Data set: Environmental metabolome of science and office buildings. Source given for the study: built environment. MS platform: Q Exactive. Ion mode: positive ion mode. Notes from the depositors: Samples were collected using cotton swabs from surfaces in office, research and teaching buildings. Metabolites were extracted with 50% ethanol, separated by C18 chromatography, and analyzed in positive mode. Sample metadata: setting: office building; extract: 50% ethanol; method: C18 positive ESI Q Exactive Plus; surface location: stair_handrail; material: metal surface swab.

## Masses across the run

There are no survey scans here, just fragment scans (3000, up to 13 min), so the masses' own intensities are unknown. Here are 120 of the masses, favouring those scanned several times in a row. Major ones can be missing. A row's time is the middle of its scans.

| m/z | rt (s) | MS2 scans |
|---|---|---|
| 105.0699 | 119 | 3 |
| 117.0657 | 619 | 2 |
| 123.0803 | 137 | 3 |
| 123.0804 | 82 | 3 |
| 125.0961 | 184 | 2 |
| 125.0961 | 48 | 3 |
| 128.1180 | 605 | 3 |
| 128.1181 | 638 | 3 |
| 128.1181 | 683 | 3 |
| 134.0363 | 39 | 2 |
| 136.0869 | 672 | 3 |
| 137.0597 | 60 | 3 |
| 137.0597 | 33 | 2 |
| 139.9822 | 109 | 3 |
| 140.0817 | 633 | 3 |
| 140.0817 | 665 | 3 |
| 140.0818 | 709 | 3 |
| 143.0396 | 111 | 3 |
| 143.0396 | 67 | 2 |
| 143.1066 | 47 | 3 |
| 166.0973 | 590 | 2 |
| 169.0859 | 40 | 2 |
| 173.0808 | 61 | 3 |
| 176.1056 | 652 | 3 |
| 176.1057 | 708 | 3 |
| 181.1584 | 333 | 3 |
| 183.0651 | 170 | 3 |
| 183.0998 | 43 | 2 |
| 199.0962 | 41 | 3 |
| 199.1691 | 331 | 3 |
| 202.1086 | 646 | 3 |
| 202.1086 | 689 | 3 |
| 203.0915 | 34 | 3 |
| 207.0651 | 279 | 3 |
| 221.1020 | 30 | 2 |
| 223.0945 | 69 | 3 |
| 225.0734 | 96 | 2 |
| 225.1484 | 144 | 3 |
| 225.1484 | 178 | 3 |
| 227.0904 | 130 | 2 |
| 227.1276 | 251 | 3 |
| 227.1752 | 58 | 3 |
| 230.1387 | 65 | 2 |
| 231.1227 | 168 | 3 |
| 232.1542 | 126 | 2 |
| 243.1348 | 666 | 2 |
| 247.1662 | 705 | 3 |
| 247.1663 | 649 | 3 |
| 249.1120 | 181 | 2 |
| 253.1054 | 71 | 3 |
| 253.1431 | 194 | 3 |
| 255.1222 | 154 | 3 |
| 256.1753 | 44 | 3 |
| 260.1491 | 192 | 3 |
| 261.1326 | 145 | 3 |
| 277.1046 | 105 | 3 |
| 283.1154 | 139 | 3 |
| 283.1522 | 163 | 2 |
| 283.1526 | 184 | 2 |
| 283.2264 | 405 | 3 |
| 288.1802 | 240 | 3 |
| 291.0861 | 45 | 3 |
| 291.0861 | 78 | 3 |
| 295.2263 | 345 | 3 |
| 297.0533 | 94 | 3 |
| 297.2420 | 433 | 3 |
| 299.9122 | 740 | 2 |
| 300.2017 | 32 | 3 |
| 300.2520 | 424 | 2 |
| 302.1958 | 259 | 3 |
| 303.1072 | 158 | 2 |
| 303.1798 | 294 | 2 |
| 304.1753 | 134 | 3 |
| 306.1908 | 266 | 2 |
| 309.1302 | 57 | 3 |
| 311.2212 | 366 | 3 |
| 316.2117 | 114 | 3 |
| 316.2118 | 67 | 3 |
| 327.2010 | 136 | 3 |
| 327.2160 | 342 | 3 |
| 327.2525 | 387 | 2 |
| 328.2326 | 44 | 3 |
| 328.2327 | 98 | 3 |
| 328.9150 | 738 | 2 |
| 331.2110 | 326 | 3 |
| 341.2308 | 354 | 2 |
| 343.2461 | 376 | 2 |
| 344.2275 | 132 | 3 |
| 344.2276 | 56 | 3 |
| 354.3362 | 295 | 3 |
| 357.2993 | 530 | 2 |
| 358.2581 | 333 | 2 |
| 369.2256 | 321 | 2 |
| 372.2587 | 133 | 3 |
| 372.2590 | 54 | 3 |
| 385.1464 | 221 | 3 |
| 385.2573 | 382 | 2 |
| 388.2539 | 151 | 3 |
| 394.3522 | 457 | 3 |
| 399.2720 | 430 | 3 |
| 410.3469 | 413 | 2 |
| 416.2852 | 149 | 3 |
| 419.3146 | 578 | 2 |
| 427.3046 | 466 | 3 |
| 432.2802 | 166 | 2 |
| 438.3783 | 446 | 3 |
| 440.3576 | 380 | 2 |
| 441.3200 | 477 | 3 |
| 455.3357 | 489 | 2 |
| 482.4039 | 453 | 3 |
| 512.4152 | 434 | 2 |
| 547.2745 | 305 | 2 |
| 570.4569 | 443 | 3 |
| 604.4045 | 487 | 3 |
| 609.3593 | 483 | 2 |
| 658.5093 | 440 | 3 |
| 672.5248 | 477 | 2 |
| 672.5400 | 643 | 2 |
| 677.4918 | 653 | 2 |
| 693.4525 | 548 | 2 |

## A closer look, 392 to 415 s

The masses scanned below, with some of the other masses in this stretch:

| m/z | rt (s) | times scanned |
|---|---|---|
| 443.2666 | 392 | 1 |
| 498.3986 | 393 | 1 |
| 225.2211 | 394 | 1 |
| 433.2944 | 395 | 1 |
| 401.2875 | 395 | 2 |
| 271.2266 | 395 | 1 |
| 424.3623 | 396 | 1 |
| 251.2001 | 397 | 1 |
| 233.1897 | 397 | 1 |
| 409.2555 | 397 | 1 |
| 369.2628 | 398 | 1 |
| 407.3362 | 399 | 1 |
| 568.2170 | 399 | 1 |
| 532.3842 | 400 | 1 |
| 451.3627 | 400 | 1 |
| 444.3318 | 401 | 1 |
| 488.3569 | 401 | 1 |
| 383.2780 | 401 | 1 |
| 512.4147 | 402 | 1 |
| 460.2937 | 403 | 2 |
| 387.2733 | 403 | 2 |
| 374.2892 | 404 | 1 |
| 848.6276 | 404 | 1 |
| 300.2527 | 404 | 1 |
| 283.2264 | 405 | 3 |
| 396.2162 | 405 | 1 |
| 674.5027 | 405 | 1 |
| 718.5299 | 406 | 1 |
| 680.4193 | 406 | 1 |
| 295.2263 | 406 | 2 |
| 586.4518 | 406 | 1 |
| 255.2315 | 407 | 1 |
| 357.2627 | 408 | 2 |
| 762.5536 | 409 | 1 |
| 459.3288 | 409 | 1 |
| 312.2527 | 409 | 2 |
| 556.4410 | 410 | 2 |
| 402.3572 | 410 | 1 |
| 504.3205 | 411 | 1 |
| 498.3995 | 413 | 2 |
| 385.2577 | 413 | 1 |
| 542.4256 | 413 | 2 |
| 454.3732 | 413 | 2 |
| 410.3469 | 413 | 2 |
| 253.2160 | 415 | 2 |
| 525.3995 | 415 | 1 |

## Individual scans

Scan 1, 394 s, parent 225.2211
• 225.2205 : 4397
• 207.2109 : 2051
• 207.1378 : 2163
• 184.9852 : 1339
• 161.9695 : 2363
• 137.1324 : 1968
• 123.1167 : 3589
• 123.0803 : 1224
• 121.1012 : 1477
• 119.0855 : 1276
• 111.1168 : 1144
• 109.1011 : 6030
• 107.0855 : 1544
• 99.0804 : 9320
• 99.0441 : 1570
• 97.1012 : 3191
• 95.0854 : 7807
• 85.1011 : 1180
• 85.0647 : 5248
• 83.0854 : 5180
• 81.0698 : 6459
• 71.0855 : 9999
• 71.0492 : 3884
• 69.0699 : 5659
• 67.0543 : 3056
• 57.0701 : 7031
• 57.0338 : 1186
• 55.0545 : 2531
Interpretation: The ion is C15H29O+.
Peak formulas, by exact mass: 225.2205 precursor | 207.2109 C15H27+ (loss of H2O) | 137.1324 C10H17+ (loss of C5H12O) | 123.1167 C9H15+ (loss of C6H14O) | 121.1012 C9H13+ | 111.1168 C8H15+ (loss of C7H14O) | 109.1011 C8H13+ (loss of C7H16O) | 107.0855 C8H11+ | 99.0804 C6H11O+ (loss of C9H18) | 97.1012 C7H13+ (loss of C8H16O) | 95.0854 C7H11+ (loss of C8H18O) | 85.1011 C6H13+ (loss of C9H16O) | 85.0647 C5H9O+ (loss of C10H20) | 83.0854 C6H11+ (loss of C9H18O) | 81.0698 C6H9+ (loss of C9H20O) | 71.0855 C5H11+ (loss of C10H18O) | 71.0492 C4H7O+ (loss of C11H22) | 69.0699 C5H9+ (loss of C10H20O) | 67.0543 C5H7+ (loss of C10H22O) | 57.0701 C4H9+ (loss of C11H20O) | 57.0338 C3H5O+ (loss of C12H24) | 55.0545 C4H7+ (loss of C11H22O)

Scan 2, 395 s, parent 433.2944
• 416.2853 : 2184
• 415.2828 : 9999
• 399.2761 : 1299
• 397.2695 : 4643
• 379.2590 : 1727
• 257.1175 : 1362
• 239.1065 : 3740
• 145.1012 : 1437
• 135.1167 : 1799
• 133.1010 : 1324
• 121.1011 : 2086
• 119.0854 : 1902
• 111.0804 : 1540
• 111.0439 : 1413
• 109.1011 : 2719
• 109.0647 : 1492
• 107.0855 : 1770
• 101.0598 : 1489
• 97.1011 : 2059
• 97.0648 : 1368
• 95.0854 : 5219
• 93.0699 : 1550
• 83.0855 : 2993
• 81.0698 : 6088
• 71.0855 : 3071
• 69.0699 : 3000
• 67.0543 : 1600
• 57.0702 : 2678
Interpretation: Best ion formula, uncertain: C26H41O5+.
Peak formulas, by exact mass: 415.2828 C26H39O4+ (loss of H2O) | 145.1012 C11H13+ | 135.1167 C10H15+ | 133.1010 C10H13+ | 121.1011 C9H13+ | 119.0854 C9H11+ | 111.0804 C7H11O+ | 111.0439 C6H7O2+ | 109.1011 C8H13+ | 109.0647 C7H9O+ | 107.0855 C8H11+ | 101.0598 C5H9O2+ | 97.1011 C7H13+ | 97.0648 C6H9O+ | 95.0854 C7H11+ | 93.0699 C7H9+ | 83.0855 C6H11+ | 81.0698 C6H9+ | 71.0855 C5H11+ | 69.0699 C5H9+ | 67.0543 C5H7+ | 57.0702 C4H9+

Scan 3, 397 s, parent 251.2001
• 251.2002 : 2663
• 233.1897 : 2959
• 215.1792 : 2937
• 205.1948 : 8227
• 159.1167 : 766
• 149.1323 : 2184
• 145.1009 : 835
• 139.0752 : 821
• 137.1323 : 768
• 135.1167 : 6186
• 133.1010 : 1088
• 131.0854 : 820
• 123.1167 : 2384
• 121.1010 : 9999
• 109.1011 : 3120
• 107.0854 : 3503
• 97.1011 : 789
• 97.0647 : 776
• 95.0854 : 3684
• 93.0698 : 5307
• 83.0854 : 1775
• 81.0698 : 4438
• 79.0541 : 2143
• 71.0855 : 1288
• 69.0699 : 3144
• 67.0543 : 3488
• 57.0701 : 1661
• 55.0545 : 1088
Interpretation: The ion is C16H27O2+.
Peak formulas, by exact mass: 251.2002 precursor | 233.1897 C16H25O+ (loss of H2O) | 215.1792 C16H23+ (loss of 2 H2O) | 205.1948 C15H25+ (loss of CH2O2) | 149.1323 C11H17+ (loss of C5H10O2) | 139.0752 C8H11O2+ (loss of C8H16) | 137.1323 C10H17+ (loss of C6H10O2) | 135.1167 C10H15+ (loss of C6H12O2) | 133.1010 C10H13+ (loss of C6H14O2) | 131.0854 C10H11+ | 123.1167 C9H15+ (loss of C7H12O2) | 121.1010 C9H13+ (loss of C7H14O2) | 109.1011 C8H13+ (loss of C8H14O2) | 107.0854 C8H11+ (loss of C8H16O2) | 97.1011 C7H13+ (loss of C9H14O2) | 97.0647 C6H9O+ (loss of C10H18O) | 95.0854 C7H11+ (loss of C9H16O2) | 93.0698 C7H9+ (loss of C9H18O2) | 83.0854 C6H11+ (loss of C10H16O2) | 81.0698 C6H9+ (loss of C10H18O2) | 79.0541 C6H7+ (loss of C10H20O2) | 71.0855 C5H11+ (loss of C11H16O2) | 69.0699 C5H9+ (loss of C11H18O2) | 67.0543 C5H7+ (loss of C11H20O2) | 57.0701 C4H9+ (loss of C12H18O2) | 55.0545 C4H7+ (loss of C12H20O2)

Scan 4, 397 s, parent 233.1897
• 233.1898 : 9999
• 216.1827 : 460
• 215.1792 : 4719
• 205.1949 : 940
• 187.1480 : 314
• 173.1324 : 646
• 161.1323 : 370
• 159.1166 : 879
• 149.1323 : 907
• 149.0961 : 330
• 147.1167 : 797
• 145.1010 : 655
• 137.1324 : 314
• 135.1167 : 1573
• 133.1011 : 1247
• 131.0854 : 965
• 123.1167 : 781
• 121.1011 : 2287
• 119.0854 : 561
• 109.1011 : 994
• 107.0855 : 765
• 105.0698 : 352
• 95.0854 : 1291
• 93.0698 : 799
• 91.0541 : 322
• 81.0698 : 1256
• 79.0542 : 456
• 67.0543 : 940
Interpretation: The ion is C16H25O+.
Peak formulas, by exact mass: 233.1898 precursor | 215.1792 C16H23+ (loss of H2O) | 205.1949 C15H25+ (loss of CO) | 187.1480 C14H19+ (loss of C2H6O) | 173.1324 C13H17+ (loss of C3H8O) | 161.1323 C12H17+ (loss of C4H8O) | 159.1166 C12H15+ (loss of C4H10O) | 149.1323 C11H17+ (loss of C5H8O) | 149.0961 C10H13O+ (loss of C6H12) | 147.1167 C11H15+ (loss of C5H10O) | 145.1010 C11H13+ (loss of C5H12O) | 137.1324 C10H17+ (loss of C6H8O) | 135.1167 C10H15+ (loss of C6H10O) | 133.1011 C10H13+ (loss of C6H12O) | 131.0854 C10H11+ (loss of C6H14O) | 123.1167 C9H15+ (loss of C7H10O) | 121.1011 C9H13+ (loss of C7H12O) | 119.0854 C9H11+ (loss of C7H14O) | 109.1011 C8H13+ (loss of C8H12O) | 107.0855 C8H11+ (loss of C8H14O) | 105.0698 C8H9+ (loss of C8H16O) | 95.0854 C7H11+ (loss of C9H14O) | 93.0698 C7H9+ (loss of C9H16O) | 91.0541 C7H7+ (loss of C9H18O) | 81.0698 C6H9+ (loss of C10H16O) | 79.0542 C6H7+ (loss of C10H18O) | 67.0543 C5H7+ (loss of C11H18O)

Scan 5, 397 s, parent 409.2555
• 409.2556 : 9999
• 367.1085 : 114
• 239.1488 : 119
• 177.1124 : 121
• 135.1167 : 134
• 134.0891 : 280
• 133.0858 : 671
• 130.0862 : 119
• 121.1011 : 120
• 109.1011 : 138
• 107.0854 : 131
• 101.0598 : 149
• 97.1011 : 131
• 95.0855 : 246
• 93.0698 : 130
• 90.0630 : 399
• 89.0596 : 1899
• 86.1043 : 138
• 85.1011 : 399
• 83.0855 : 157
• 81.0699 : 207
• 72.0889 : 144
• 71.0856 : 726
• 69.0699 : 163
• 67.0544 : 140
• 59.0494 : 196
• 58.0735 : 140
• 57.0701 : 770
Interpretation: Ion C21H38NaO6+, likely [M+Na]+ of C21H38O6; structure open. Likely class: Fatty Acyls. This ion alone may not settle the call.
Peak formulas, by exact mass: 409.2556 precursor | 239.1488 C10H23O6+ (loss of C11H15Na) | 135.1167 C10H15+ | 121.1011 C9H13+ | 109.1011 C8H13+ | 107.0854 C8H11+ | 101.0598 C5H9O2+ | 97.1011 C7H13+ | 95.0855 C7H11+ | 93.0698 C7H9+ | 85.1011 C6H13+ | 83.0855 C6H11+ | 81.0699 C6H9+ | 71.0856 C5H11+ | 69.0699 C5H9+ | 67.0544 C5H7+ | 59.0494 C3H7O+ | 57.0701 C4H9+

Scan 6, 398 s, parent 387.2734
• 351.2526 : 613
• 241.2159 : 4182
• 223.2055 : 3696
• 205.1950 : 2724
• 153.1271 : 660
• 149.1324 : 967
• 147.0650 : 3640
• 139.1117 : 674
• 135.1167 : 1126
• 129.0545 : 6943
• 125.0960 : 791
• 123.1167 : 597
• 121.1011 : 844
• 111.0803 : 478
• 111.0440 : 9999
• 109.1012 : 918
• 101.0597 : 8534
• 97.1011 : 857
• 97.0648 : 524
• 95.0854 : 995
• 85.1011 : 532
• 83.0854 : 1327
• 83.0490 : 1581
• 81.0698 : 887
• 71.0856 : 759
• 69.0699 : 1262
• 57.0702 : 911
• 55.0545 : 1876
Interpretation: Ion C21H39O6+, likely [M+H]+ of C21H38O6; structure open. Likely class: Fatty Acyls.
Peak formulas, by exact mass: 351.2526 C21H35O4+ (loss of 2 H2O) | 241.2159 C15H29O2+ (loss of C6H10O4) | 223.2055 C15H27O+ (loss of C6H12O5) | 205.1950 C15H25+ (loss of C6H14O6) | 153.1271 C10H17O+ | 149.1324 C11H17+ | 147.0650 C6H11O4+ | 139.1117 C9H15O+ | 135.1167 C10H15+ | 129.0545 C6H9O3+ | 125.0960 C8H13O+ | 123.1167 C9H15+ | 121.1011 C9H13+ | 111.0803 C7H11O+ | 111.0440 C6H7O2+ | 109.1012 C8H13+ | 101.0597 C5H9O2+ | 97.1011 C7H13+ | 97.0648 C6H9O+ | 95.0854 C7H11+ | 85.1011 C6H13+ | 83.0854 C6H11+ | 83.0490 C5H7O+ | 81.0698 C6H9+ | 71.0856 C5H11+ | 69.0699 C5H9+ | 57.0702 C4H9+ | 55.0545 C4H7+

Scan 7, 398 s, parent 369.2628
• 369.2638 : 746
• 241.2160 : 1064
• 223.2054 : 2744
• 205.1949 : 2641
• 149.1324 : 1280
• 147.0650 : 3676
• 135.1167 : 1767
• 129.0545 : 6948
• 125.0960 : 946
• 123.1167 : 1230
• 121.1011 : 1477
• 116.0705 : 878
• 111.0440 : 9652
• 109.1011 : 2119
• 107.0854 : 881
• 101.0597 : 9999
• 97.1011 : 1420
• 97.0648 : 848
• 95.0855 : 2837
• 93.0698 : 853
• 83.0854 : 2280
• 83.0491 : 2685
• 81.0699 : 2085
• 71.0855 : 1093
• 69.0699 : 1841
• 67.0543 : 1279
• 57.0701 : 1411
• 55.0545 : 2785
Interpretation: Elutes with scan 6, and together they fit one molecule, C21H38O6, as [M+H]+ there and [M+H-H2O]+ here. The ion is then C21H37O5+.
Peak formulas, by exact mass: 369.2638 precursor | 241.2160 C15H29O2+ (loss of C6H8O3) | 223.2054 C15H27O+ (loss of C6H10O4) | 205.1949 C15H25+ (loss of C6H12O5) | 149.1324 C11H17+ | 147.0650 C6H11O4+ | 135.1167 C10H15+ | 129.0545 C6H9O3+ | 125.0960 C8H13O+ | 123.1167 C9H15+ | 121.1011 C9H13+ | 111.0440 C6H7O2+ | 109.1011 C8H13+ | 107.0854 C8H11+ | 101.0597 C5H9O2+ | 97.1011 C7H13+ | 97.0648 C6H9O+ | 95.0855 C7H11+ | 93.0698 C7H9+ | 83.0854 C6H11+ | 83.0491 C5H7O+ | 81.0699 C6H9+ | 71.0855 C5H11+ | 69.0699 C5H9+ | 67.0543 C5H7+ | 57.0701 C4H9+ | 55.0545 C4H7+

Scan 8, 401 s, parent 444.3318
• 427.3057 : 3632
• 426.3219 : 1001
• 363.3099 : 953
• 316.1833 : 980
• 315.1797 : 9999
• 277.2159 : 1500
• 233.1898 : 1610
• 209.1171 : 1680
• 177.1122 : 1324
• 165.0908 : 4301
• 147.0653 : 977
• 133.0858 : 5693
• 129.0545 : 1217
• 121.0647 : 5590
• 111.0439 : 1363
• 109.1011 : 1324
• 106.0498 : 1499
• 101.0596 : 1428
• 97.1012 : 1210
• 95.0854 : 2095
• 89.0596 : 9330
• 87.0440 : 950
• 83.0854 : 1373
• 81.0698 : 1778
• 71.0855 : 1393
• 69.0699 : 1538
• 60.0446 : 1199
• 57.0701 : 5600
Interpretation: The ion is C24H46NO6+.
Peak formulas, by exact mass: 427.3057 C24H43O6+ (loss of NH3) | 426.3219 C24H44NO5+ (loss of H2O) | 363.3099 C20H43O5+ (loss of C4H3NO) | 315.1797 C16H27O6+ (loss of C8H19N) | 233.1898 C16H25O+ | 209.1171 C12H17O3+ | 165.0908 C10H13O2+ | 147.0653 C6H11O4+ | 129.0545 C6H9O3+ | 121.0647 C8H9O+ | 111.0439 C6H7O2+ | 109.1011 C8H13+ | 101.0596 C5H9O2+ | 97.1012 C7H13+ | 95.0854 C7H11+ | 87.0440 C4H7O2+ | 83.0854 C6H11+ | 81.0698 C6H9+ | 71.0855 C5H11+ | 69.0699 C5H9+ | 57.0701 C4H9+

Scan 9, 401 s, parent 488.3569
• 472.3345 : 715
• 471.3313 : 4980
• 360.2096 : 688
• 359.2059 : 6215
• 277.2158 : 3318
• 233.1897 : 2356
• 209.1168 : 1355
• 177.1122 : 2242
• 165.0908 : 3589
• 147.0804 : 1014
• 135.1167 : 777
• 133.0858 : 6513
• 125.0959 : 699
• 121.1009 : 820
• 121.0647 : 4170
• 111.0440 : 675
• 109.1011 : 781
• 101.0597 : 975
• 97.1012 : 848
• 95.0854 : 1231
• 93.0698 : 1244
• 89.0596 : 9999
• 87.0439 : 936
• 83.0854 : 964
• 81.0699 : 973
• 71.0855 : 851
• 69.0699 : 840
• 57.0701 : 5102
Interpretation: The ion is C26H50NO7+.
Peak formulas, by exact mass: 471.3313 C26H47O7+ (loss of NH3) | 359.2059 C18H31O7+ (loss of C8H19N) | 233.1897 C16H25O+ | 209.1168 C12H17O3+ | 165.0908 C10H13O2+ | 147.0804 C10H11O+ | 135.1167 C10H15+ | 125.0959 C8H13O+ | 121.1009 C9H13+ | 121.0647 C8H9O+ | 111.0440 C6H7O2+ | 109.1011 C8H13+ | 101.0597 C5H9O2+ | 97.1012 C7H13+ | 95.0854 C7H11+ | 93.0698 C7H9+ | 87.0439 C4H7O2+ | 83.0854 C6H11+ | 81.0699 C6H9+ | 71.0855 C5H11+ | 69.0699 C5H9+ | 57.0701 C4H9+

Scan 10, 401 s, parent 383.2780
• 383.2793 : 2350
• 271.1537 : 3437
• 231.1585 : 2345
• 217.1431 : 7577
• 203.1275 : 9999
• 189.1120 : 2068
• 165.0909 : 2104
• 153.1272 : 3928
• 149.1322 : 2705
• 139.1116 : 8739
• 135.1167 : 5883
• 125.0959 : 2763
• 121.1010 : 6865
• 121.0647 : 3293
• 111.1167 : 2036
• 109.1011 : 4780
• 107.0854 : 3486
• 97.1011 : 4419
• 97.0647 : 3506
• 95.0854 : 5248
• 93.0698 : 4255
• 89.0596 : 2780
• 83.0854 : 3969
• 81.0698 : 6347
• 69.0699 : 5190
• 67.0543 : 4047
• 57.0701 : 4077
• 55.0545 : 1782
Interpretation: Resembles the [M+H-H2O]+ spectrum of FA 16:1 (m/z 237.2213); the precursor differs by +C6H10O4. Ion formula C22H39O5+. Treat the relationship as a lead only.
Peak formulas, by exact mass: 383.2793 precursor | 271.1537 C14H23O5+ (loss of C8H16) | 231.1585 C12H23O4+ (loss of C10H16O) | 217.1431 C11H21O4+ (loss of C11H18O) | 203.1275 C10H19O4+ (loss of C12H20O) | 153.1272 C10H17O+ | 149.1322 C11H17+ | 139.1116 C9H15O+ | 135.1167 C10H15+ | 125.0959 C8H13O+ | 121.1010 C9H13+ | 111.1167 C8H15+ | 109.1011 C8H13+ | 107.0854 C8H11+ | 97.1011 C7H13+ | 97.0647 C6H9O+ | 95.0854 C7H11+ | 93.0698 C7H9+ | 83.0854 C6H11+ | 81.0698 C6H9+ | 69.0699 C5H9+ | 67.0543 C5H7+ | 57.0701 C4H9+ | 55.0545 C4H7+

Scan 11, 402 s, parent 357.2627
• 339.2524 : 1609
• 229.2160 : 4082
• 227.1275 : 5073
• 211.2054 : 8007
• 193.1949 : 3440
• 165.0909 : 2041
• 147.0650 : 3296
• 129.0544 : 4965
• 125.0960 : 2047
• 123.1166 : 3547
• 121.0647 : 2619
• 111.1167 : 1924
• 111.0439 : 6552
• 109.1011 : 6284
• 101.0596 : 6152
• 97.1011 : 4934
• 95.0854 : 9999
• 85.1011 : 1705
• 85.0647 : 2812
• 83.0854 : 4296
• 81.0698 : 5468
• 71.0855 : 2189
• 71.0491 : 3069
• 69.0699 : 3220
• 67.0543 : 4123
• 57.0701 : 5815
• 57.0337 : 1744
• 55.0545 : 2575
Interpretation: Best ion formula, uncertain: C20H37O5+.
Peak formulas, by exact mass: 339.2524 C20H35O4+ (loss of H2O) | 229.2160 C14H29O2+ (loss of C6H8O3) | 227.1275 C12H19O4+ (loss of C8H18O) | 211.2054 C14H27O+ (loss of C6H10O4) | 193.1949 C14H25+ (loss of C6H12O5) | 165.0909 C10H13O2+ | 147.0650 C6H11O4+ | 129.0544 C6H9O3+ | 125.0960 C8H13O+ | 123.1166 C9H15+ | 121.0647 C8H9O+ | 111.1167 C8H15+ | 111.0439 C6H7O2+ | 109.1011 C8H13+ | 101.0596 C5H9O2+ | 97.1011 C7H13+ | 95.0854 C7H11+ | 85.1011 C6H13+ | 85.0647 C5H9O+ | 83.0854 C6H11+ | 81.0698 C6H9+ | 71.0855 C5H11+ | 71.0491 C4H7O+ | 69.0699 C5H9+ | 67.0543 C5H7+ | 57.0701 C4H9+ | 57.0337 C3H5O+ | 55.0545 C4H7+

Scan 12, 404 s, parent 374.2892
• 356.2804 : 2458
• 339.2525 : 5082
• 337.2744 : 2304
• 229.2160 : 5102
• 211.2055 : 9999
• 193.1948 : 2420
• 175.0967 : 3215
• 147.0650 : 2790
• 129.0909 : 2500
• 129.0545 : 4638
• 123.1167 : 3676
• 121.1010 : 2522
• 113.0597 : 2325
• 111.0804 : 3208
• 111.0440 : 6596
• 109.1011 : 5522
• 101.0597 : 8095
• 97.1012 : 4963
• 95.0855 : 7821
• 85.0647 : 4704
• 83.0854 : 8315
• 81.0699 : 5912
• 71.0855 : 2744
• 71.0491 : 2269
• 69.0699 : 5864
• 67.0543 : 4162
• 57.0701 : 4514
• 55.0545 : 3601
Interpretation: The ion is C20H40NO5+.
Peak formulas, by exact mass: 356.2804 C20H38NO4+ (loss of H2O) | 339.2525 C20H35O4+ (loss of H2O + NH3) | 229.2160 C14H29O2+ (loss of C6H11NO3) | 211.2055 C14H27O+ (loss of C6H13NO4) | 193.1948 C14H25+ (loss of C6H15NO5) | 175.0967 C8H15O4+ (loss of C12H25NO) | 147.0650 C6H11O4+ | 129.0909 C7H13O2+ | 129.0545 C6H9O3+ | 123.1167 C9H15+ | 121.1010 C9H13+ | 113.0597 C6H9O2+ | 111.0804 C7H11O+ | 111.0440 C6H7O2+ | 109.1011 C8H13+ | 101.0597 C5H9O2+ | 97.1012 C7H13+ | 95.0855 C7H11+ | 85.0647 C5H9O+ | 83.0854 C6H11+ | 81.0699 C6H9+ | 71.0855 C5H11+ | 71.0491 C4H7O+ | 69.0699 C5H9+ | 67.0543 C5H7+ | 57.0701 C4H9+ | 55.0545 C4H7+

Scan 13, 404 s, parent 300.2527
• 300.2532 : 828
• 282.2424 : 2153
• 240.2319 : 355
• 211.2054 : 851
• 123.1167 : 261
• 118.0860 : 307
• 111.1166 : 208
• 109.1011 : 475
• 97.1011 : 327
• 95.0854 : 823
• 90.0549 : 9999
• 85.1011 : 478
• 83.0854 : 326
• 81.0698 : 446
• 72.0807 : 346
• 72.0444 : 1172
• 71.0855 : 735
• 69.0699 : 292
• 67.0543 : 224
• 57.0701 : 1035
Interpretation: Ion C17H34NO3+, likely [M+H]+ of C17H33NO3; structure open. Likely class: Carboxylic acids and derivatives.
Peak formulas, by exact mass: 300.2532 precursor | 282.2424 C17H32NO2+ (loss of H2O) | 211.2054 C14H27O+ (loss of C3H7NO2) | 109.1011 C8H13+ (loss of C9H21NO3) | 95.0854 C7H11+ | 90.0549 C3H8NO2+ | 85.1011 C6H13+ | 81.0698 C6H9+ | 72.0444 C3H6NO+ | 71.0855 C5H11+ | 57.0701 C4H9+
Candidates for C17H33NO3 [M+H]+, with the chance of each: 3-(tetradecanoylamino)propanoic acid, CCCCCCCCCCCCCC(=O)NCCC(=O)O 0.37 | something else 0.63

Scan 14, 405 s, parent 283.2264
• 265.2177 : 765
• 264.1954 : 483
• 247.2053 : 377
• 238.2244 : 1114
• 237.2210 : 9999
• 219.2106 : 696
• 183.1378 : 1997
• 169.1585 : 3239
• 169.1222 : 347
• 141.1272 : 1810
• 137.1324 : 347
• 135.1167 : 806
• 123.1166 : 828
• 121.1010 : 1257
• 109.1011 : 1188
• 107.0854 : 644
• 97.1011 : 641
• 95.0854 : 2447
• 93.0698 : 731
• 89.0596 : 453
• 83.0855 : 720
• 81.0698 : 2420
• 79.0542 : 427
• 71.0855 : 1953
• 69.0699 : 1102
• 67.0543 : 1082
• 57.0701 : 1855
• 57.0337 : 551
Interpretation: The ion is C17H31O3+.
Peak formulas, by exact mass: 237.2210 C16H29O+ (loss of CH2O2) | 219.2106 C16H27+ (loss of CH2O2 + H2O) | 183.1378 C11H19O2+ (loss of C6H12O) | 169.1585 C11H21O+ (loss of C6H10O2) | 141.1272 C9H17O+ (loss of C8H14O2) | 135.1167 C10H15+ (loss of C7H16O3) | 123.1166 C9H15+ (loss of C8H16O3) | 121.1010 C9H13+ (loss of C8H18O3) | 109.1011 C8H13+ (loss of C9H18O3) | 107.0854 C8H11+ (loss of C9H20O3) | 97.1011 C7H13+ (loss of C10H18O3) | 95.0854 C7H11+ (loss of C10H20O3) | 93.0698 C7H9+ (loss of C10H22O3) | 83.0855 C6H11+ | 81.0698 C6H9+ | 79.0542 C6H7+ | 71.0855 C5H11+ | 69.0699 C5H9+ | 67.0543 C5H7+ | 57.0701 C4H9+ | 57.0337 C3H5O+

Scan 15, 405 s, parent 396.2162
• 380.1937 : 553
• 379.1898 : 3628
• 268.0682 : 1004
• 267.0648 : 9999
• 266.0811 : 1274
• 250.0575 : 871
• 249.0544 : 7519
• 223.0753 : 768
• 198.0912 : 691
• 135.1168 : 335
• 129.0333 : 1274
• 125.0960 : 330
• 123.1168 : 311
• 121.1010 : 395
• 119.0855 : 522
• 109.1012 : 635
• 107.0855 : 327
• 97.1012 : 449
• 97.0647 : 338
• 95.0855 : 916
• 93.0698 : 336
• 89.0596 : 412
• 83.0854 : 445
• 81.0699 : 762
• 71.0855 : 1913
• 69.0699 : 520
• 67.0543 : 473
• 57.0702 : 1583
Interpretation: Ion C24H30NO4+, likely [M+NH4]+ of C24H26O4; structure open.
Peak formulas, by exact mass: 379.1898 C24H27O4+ (loss of NH3) | 267.0648 C16H11O4+ (loss of C8H19N) | 266.0811 C16H12NO3+ (loss of C8H18O) | 223.0753 C15H11O2+ (loss of C9H19NO2) | 198.0912 C13H12NO+ (loss of C11H18O3) | 129.0333 C9H5O+ | 119.0855 C9H11+ | 109.1012 C8H13+ | 97.1012 C7H13+ | 95.0855 C7H11+ | 83.0854 C6H11+ | 81.0699 C6H9+ | 71.0855 C5H11+ | 69.0699 C5H9+ | 67.0543 C5H7+ | 57.0702 C4H9+

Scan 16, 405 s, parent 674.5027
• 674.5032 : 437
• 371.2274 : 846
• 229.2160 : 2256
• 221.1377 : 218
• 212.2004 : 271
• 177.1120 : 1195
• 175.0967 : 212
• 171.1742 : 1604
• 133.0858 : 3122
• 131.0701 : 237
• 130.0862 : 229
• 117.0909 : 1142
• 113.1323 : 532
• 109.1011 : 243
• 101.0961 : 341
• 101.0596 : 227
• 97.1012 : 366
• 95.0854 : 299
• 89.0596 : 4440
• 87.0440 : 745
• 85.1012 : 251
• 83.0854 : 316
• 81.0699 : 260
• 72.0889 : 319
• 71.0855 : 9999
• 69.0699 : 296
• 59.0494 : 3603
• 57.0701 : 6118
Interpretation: Ion C33H72NO12+, likely [M+NH4]+ of C33H68O12; structure open. Likely class: Organooxygen compounds.
Peak formulas, by exact mass: 674.5032 precursor | 371.2274 C16H35O9+ | 229.2160 C14H29O2+ | 177.1120 C8H17O4+ | 171.1742 C11H23O+ | 133.0858 C6H13O3+ | 117.0909 C6H13O2+ | 113.1323 C8H17+ | 89.0596 C4H9O2+ | 87.0440 C4H7O2+ | 71.0855 C5H11+ | 59.0494 C3H7O+ | 57.0701 C4H9+
Candidates for C33H68O12 [M+NH4]+, with the chance of each: CCCCCCCCOCC(C)OCC(C)OCC(C)OCCOCCOCCOCCOCCOCCOCCOCCO (in silico) 0.21 | CCCCCCCCCCCOCCOCCOCCOCCOCCOCCOCCOCCOCCOCCOCCO 0.04 | something else 0.75

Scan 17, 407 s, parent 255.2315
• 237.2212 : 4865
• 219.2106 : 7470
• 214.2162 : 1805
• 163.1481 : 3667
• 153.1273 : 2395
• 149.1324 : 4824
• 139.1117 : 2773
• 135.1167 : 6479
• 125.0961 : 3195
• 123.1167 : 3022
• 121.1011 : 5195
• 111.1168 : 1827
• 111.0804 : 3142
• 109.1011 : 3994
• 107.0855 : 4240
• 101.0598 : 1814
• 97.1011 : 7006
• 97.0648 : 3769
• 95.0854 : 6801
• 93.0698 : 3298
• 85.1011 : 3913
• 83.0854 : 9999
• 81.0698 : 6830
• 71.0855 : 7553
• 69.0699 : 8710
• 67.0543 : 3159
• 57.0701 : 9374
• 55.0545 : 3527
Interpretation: The ion is C16H31O2+. Likely class: Fatty Acyls.
Peak formulas, by exact mass: 237.2212 C16H29O+ (loss of H2O) | 219.2106 C16H27+ (loss of 2 H2O) | 153.1273 C10H17O+ (loss of C6H14O) | 139.1117 C9H15O+ (loss of C7H16O) | 135.1167 C10H15+ | 125.0961 C8H13O+ (loss of C8H18O) | 123.1167 C9H15+ (loss of C7H16O2) | 121.1011 C9H13+ | 111.1168 C8H15+ (loss of C8H16O2) | 111.0804 C7H11O+ (loss of C9H20O) | 109.1011 C8H13+ (loss of C8H18O2) | 107.0855 C8H11+ | 101.0598 C5H9O2+ (loss of C11H22) | 97.1011 C7H13+ (loss of C9H18O2) | 97.0648 C6H9O+ (loss of C10H22O) | 95.0854 C7H11+ (loss of C9H20O2) | 93.0698 C7H9+ | 85.1011 C6H13+ (loss of C10H18O2) | 83.0854 C6H11+ (loss of C10H20O2) | 81.0698 C6H9+ (loss of C10H22O2) | 71.0855 C5H11+ (loss of C11H20O2) | 69.0699 C5H9+ (loss of C11H22O2) | 67.0543 C5H7+ (loss of C11H24O2) | 57.0701 C4H9+ (loss of C12H22O2) | 55.0545 C4H7+

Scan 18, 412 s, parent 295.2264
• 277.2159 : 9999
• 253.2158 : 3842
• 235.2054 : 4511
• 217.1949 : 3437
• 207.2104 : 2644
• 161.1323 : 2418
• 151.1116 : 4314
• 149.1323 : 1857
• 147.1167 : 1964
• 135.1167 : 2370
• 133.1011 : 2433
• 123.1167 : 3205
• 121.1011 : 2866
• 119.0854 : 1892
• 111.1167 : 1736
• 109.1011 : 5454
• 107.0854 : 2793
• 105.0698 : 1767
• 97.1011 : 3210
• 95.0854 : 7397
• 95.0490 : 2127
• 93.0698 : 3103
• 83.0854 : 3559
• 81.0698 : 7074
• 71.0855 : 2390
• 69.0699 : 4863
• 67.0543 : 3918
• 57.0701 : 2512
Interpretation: The ion is C18H31O3+.
Peak formulas, by exact mass: 277.2159 C18H29O2+ (loss of H2O) | 253.2158 C16H29O2+ (loss of C2H2O) | 235.2054 C16H27O+ (loss of C2H4O2) | 217.1949 C16H25+ (loss of C2H6O3) | 207.2104 C15H27+ (loss of C3H4O3) | 161.1323 C12H17+ (loss of C6H14O3) | 151.1116 C10H15O+ (loss of C8H16O2) | 149.1323 C11H17+ (loss of C7H14O3) | 147.1167 C11H15+ (loss of C7H16O3) | 135.1167 C10H15+ (loss of C8H16O3) | 133.1011 C10H13+ (loss of C8H18O3) | 123.1167 C9H15+ (loss of C9H16O3) | 121.1011 C9H13+ (loss of C9H18O3) | 119.0854 C9H11+ (loss of C9H20O3) | 111.1167 C8H15+ (loss of C10H16O3) | 109.1011 C8H13+ (loss of C10H18O3) | 107.0854 C8H11+ (loss of C10H20O3) | 105.0698 C8H9+ (loss of C10H22O3) | 97.1011 C7H13+ (loss of C11H18O3) | 95.0854 C7H11+ | 95.0490 C6H7O+ | 93.0698 C7H9+ | 83.0854 C6H11+ | 81.0698 C6H9+ | 71.0855 C5H11+ | 69.0699 C5H9+ | 67.0543 C5H7+ | 57.0701 C4H9+

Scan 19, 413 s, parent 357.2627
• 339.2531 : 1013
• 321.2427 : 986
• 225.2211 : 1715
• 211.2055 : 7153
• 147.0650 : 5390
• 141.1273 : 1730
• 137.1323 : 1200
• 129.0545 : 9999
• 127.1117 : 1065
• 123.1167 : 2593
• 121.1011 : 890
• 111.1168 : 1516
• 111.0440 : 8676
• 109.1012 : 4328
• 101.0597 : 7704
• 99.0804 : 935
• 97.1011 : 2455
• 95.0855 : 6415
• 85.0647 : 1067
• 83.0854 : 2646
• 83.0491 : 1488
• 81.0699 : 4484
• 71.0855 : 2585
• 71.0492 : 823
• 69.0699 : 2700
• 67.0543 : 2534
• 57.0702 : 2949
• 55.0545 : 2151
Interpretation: Best ion formula, uncertain: C20H37O5+.
Peak formulas, by exact mass: 339.2531 C20H35O4+ (loss of H2O) | 321.2427 C20H33O3+ (loss of 2 H2O) | 225.2211 C15H29O+ (loss of C5H8O4) | 211.2055 C14H27O+ (loss of C6H10O4) | 147.0650 C6H11O4+ | 141.1273 C9H17O+ | 137.1323 C10H17+ | 129.0545 C6H9O3+ | 127.1117 C8H15O+ | 123.1167 C9H15+ | 121.1011 C9H13+ | 111.1168 C8H15+ | 111.0440 C6H7O2+ | 109.1012 C8H13+ | 101.0597 C5H9O2+ | 99.0804 C6H11O+ | 97.1011 C7H13+ | 95.0855 C7H11+ | 85.0647 C5H9O+ | 83.0854 C6H11+ | 83.0491 C5H7O+ | 81.0699 C6H9+ | 71.0855 C5H11+ | 71.0492 C4H7O+ | 69.0699 C5H9+ | 67.0543 C5H7+ | 57.0702 C4H9+ | 55.0545 C4H7+

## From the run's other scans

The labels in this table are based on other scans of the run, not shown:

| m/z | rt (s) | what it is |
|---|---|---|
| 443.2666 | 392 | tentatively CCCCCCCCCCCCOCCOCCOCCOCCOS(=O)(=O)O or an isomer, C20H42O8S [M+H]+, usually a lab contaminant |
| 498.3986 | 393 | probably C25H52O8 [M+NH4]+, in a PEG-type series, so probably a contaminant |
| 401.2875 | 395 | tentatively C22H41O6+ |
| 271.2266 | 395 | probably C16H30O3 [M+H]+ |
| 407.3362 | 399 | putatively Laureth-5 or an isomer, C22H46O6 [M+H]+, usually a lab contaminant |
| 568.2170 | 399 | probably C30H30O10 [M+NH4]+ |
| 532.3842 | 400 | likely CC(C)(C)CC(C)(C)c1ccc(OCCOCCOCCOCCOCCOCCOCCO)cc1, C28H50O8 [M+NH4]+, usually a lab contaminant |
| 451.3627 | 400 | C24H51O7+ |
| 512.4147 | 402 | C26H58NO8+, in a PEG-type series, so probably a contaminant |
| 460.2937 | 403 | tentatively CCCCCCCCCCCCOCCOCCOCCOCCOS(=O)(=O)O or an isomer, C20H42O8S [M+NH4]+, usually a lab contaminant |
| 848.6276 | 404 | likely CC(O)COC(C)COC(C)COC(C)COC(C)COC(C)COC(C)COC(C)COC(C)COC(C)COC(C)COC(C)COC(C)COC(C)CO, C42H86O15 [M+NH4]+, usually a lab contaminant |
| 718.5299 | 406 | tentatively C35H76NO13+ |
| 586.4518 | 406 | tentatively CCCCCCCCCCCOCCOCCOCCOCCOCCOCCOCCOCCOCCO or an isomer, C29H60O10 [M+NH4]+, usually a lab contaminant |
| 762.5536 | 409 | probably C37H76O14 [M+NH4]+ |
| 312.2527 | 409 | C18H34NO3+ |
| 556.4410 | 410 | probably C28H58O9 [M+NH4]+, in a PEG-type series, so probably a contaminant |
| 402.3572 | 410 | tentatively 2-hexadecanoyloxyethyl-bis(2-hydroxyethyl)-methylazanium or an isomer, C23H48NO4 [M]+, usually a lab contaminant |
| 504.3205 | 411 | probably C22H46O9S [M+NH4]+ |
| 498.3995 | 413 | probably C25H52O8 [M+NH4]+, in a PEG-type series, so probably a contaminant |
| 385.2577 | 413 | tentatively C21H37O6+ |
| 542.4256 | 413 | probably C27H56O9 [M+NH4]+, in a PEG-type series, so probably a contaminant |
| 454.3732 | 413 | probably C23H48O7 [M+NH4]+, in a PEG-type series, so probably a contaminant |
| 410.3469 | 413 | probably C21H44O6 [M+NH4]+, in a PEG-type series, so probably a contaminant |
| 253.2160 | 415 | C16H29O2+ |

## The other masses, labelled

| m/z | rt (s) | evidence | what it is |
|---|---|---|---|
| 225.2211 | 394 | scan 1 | C15H29O+ |
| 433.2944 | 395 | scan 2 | tentatively C26H41O5+ |
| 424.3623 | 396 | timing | probably [M+NH4]+ of the molecule that gives 407.3362 (putatively Laureth-5 or an isomer), usually a lab contaminant |
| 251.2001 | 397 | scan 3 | C16H27O2+ |
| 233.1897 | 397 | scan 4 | C16H25O+ |
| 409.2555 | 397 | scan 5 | probably C21H38O6 [M+Na]+ |
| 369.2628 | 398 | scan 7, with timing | probably [M+H-H2O]+ of the molecule that gives 387.2733 (C21H38O6) |
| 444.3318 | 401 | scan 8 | C24H46NO6+ |
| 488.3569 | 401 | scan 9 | C26H50NO7+ |
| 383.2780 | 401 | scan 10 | C22H39O5+ |
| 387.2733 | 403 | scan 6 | probably C21H38O6 [M+H]+ |
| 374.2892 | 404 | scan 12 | C20H40NO5+ |
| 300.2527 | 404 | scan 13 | probably C17H33NO3 [M+H]+ |
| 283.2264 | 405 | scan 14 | C17H31O3+ |
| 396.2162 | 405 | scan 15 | probably C24H26O4 [M+NH4]+ |
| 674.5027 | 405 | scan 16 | probably C33H68O12 [M+NH4]+ |
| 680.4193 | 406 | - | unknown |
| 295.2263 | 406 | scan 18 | C18H31O3+ |
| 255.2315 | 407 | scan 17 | C16H31O2+ |
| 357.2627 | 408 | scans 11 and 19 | tentatively C20H37O5+ |
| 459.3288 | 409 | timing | probably [M+Na]+ of the molecule that gives 454.3732 (C23H48O7), in a PEG-type series, so probably a contaminant |
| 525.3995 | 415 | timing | probably [M+H]+ of the molecule that gives 542.4256 (C27H56O9), in a PEG-type series, so probably a contaminant |

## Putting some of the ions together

- At 399 s, 2 masses probably come from one molecule, putatively Laureth-5 or an isomer (C22H46O6), usually a lab contaminant: 407.3362 [M+H]+ and 424.3623 [M+NH4]+.
- At 403 s, 2 masses probably come from one molecule, C21H38O6: 387.2733 [M+H]+ and 369.2628 [M+H-H2O]+.
- At 413 s, 2 masses probably come from one molecule, C27H56O9, in a PEG-type series, so probably a contaminant: 542.4256 [M+NH4]+ and 525.3995 [M+H]+.
- At 413 s, 2 masses probably come from one molecule, C23H48O7, in a PEG-type series, so probably a contaminant: 454.3732 [M+NH4]+ and 459.3288 [M+Na]+.